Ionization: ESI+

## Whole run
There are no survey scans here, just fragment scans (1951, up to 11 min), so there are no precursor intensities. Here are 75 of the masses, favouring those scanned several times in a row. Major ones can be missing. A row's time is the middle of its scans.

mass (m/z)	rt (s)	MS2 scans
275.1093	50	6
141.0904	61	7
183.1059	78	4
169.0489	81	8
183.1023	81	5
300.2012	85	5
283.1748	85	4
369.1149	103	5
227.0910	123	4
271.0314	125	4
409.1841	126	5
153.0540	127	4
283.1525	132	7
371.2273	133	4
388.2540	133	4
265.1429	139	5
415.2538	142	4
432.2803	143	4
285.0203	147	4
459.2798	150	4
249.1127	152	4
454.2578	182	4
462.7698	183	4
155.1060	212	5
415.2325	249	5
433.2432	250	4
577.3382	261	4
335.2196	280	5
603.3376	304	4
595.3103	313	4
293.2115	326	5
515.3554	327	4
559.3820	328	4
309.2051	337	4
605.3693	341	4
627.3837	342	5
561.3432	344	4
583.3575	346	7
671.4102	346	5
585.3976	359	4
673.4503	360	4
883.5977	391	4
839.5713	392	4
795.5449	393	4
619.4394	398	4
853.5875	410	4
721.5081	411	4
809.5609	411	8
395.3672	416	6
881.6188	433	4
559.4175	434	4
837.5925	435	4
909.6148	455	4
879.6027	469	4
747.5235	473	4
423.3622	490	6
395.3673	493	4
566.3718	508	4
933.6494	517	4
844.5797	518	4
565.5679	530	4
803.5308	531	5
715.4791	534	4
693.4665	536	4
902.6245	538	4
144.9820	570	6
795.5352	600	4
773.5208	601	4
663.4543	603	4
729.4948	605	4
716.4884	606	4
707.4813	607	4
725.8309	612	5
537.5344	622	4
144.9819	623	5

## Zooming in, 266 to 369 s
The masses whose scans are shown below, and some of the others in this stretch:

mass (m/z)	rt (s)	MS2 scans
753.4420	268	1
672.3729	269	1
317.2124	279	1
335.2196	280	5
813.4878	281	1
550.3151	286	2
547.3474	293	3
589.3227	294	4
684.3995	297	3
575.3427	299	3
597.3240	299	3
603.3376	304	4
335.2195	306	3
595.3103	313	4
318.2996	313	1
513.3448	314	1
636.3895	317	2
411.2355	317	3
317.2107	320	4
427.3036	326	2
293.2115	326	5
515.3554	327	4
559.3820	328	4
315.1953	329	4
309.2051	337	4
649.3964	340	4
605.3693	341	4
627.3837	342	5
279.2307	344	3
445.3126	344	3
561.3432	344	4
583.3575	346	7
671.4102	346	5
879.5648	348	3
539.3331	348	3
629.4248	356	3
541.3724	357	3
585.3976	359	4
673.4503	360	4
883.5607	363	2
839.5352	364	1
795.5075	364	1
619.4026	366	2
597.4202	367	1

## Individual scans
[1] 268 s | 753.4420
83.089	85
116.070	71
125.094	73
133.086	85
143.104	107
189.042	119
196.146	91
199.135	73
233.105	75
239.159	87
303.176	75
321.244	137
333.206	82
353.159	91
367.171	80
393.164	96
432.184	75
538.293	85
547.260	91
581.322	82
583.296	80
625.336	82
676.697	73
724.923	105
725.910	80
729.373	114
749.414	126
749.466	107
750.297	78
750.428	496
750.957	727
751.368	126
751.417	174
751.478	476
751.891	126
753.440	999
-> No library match. No confident formula. Fragments with one fitting formula: 133.086 C6H13O3+, 116.070 C5H10NO2+.

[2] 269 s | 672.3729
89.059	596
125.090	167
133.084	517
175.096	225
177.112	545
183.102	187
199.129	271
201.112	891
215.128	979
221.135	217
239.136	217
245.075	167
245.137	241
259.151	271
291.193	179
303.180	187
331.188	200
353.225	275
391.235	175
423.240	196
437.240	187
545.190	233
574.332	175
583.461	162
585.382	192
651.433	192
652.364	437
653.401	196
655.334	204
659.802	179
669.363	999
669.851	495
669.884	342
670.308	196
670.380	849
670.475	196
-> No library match. No confident formula. Precursor loses HF to 652.364. Fragments with one fitting formula: 89.059 C4H9O2+.

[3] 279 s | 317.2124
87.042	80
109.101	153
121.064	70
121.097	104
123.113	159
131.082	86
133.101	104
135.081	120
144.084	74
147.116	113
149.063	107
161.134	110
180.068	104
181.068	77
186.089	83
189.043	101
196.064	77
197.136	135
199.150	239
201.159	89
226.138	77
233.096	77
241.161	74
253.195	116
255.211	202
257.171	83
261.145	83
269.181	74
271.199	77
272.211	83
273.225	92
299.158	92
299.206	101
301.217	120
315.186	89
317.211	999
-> Ion formula probably C20H29O3+. This scan alone may not settle the call.

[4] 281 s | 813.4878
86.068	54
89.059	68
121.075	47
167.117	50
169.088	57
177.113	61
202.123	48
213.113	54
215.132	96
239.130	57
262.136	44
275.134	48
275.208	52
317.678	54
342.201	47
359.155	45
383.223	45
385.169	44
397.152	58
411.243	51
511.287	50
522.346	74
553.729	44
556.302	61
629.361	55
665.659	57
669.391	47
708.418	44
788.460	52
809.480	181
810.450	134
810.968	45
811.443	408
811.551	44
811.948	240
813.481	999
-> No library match. No confident formula. Fragments with one fitting formula: 167.117 C9H15N2O+, 121.075 C7H9N2+, 89.059 C4H9O2+.

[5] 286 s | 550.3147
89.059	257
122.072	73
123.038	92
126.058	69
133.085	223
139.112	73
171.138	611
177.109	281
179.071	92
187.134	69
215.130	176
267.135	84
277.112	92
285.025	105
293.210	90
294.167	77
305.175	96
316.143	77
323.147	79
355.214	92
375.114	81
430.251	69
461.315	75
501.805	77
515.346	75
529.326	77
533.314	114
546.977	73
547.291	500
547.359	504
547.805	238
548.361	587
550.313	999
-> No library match. No confident formula. Fragments with one fitting formula: 139.112 C9H15O+, 133.085 C6H13O3+, 89.059 C4H9O2+.

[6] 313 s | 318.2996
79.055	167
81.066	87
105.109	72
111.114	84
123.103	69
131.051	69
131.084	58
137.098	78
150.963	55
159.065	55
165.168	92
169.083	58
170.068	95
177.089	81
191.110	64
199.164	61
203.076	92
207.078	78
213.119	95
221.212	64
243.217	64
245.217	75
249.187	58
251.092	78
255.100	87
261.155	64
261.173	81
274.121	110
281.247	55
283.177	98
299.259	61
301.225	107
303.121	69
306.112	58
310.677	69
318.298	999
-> Ion formula probably C18H40NO3+.

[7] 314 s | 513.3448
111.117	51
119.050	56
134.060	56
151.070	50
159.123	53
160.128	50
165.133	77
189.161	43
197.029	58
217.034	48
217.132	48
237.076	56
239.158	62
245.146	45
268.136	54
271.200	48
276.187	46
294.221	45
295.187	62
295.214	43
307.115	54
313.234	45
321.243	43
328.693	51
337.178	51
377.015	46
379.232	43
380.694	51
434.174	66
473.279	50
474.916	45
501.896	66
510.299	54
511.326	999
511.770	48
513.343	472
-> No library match. No confident formula. Fragments with one fitting formula: 159.123 C6H15N4O+, 111.117 C8H15+.

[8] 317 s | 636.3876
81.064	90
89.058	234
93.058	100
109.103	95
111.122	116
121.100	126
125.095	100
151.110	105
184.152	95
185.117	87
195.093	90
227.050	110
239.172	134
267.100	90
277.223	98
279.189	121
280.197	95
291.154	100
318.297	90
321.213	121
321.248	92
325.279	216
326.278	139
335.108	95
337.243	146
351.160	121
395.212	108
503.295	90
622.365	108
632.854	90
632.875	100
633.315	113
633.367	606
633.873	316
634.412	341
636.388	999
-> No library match. No confident formula. Fragments with one fitting formula: 125.095 C8H13O+, 121.100 C9H13+.

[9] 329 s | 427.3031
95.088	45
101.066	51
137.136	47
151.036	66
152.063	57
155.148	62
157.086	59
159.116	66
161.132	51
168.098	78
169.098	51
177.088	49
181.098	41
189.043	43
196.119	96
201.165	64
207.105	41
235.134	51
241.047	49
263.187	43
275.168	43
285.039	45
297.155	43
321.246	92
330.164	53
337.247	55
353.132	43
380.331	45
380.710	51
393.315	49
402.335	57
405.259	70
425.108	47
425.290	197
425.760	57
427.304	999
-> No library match. No confident formula. Fragments with one fitting formula: 161.132 C12H17+, 159.116 C12H15+, 157.086 C8H13O3+.

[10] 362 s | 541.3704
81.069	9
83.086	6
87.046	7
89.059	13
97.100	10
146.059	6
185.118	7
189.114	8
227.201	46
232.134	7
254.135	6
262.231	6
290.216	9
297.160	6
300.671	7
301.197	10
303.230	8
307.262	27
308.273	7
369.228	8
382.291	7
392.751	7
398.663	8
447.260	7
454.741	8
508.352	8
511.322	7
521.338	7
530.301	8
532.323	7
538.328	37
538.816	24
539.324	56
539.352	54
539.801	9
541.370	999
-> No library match. No confident formula. Fragments with one fitting formula: 89.059 C4H9O2+, 83.086 C6H11+, 81.069 C6H9+.

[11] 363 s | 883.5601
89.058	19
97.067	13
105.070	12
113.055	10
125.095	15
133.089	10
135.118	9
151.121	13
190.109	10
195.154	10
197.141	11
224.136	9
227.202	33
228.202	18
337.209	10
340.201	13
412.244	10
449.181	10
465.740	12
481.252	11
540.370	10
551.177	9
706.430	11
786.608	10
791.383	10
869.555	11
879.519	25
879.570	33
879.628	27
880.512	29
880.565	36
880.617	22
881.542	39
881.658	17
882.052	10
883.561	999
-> Ion formula probably C42H84NaO17+. This ion alone may not settle the call.

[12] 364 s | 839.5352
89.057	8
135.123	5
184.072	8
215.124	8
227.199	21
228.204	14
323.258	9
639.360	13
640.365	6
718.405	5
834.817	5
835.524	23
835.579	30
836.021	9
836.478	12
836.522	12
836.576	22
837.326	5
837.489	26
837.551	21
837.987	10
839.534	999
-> Ion formula probably C40H80NaO16+. This ion alone may not settle the call.

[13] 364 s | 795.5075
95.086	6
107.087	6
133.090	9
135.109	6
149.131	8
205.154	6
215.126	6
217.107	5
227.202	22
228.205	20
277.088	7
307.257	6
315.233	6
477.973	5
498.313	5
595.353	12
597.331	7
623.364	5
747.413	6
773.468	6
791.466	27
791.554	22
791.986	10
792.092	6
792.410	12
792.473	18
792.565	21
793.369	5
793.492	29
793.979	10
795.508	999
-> The ion is C38H76NaO15+. This ion alone may not settle the call.

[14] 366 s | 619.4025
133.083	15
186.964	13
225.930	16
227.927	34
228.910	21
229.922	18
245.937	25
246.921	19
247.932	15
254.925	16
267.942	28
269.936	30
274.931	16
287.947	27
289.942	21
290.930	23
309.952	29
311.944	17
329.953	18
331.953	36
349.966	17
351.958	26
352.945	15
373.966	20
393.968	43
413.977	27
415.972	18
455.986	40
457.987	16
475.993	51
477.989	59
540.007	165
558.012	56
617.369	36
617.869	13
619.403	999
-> Ion formula probably C30H60NaO11+. This scan alone may not settle the call.

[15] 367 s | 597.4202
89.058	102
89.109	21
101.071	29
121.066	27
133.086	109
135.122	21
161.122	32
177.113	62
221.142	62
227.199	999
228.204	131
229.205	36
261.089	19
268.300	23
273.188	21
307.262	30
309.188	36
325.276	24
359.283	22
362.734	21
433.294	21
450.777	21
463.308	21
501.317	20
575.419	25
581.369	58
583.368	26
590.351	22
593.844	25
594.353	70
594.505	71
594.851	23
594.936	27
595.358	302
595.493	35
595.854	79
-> Ion C30H61O11+, likely [M+H]+ of C30H60O11; structure open. This scan alone may not settle the call. Confidence 0.74.
Ranked candidates for C30H60O11 [M+H]+:
  15% CCCCCCCCCCCC(=O)OCCOCCOCCOCCOCCOCCOCCOCCOCCO
  85% not listed
Annotated peaks:
  227.199 C14H27O2+

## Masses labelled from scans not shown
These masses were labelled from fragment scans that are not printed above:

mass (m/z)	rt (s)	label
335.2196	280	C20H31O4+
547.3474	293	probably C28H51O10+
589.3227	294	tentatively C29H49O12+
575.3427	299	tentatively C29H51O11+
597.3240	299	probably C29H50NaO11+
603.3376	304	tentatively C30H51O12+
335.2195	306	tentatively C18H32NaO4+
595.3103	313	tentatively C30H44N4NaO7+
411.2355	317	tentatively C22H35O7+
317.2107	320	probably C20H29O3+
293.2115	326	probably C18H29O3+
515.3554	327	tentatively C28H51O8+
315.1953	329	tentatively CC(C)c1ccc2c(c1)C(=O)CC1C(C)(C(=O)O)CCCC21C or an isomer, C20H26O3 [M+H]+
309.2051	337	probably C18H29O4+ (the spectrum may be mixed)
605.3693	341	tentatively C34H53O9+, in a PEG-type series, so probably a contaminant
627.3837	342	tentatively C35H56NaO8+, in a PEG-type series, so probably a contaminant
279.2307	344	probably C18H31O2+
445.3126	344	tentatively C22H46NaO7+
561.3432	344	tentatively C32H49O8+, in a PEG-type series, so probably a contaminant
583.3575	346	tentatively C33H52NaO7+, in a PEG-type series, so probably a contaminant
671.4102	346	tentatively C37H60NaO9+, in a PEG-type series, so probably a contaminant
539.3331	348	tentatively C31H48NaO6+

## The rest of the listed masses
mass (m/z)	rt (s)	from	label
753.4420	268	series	probably a PEG-type polymer or detergent, in a series with steps of C2H4O
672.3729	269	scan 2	unknown
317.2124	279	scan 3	tentatively C20H29O3+
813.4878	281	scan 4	unknown
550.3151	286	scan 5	unknown
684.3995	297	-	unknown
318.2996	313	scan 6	tentatively C18H40NO3+
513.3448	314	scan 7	unknown
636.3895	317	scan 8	unknown
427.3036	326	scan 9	unknown
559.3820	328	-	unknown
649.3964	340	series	probably a PEG-type polymer or detergent, in a series with steps of C2H4O
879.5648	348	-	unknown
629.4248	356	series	probably a PEG-type polymer or detergent, in a series with steps of C2H4O
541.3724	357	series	probably a PEG-type polymer or detergent, in a series with steps of C2H4O
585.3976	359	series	probably a PEG-type polymer or detergent, in a series with steps of C2H4O
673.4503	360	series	probably a PEG-type polymer or detergent, in a series with steps of C2H4O
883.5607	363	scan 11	tentatively C42H84NaO17+, in a PEG-type series, so probably a contaminant
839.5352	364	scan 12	tentatively C40H80NaO16+, in a PEG-type series, so probably a contaminant
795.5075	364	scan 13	probably C38H76NaO15+, in a PEG-type series, so probably a contaminant
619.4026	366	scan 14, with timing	probably [M+Na]+ of the molecule that gives 597.4202 (C30H60O11)
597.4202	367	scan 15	probably C30H60O11 [M+H]+

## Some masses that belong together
- At 367 s, 2 masses probably come from one molecule, C30H60O11: 597.4202 [M+H]+ and 619.4026 [M+Na]+.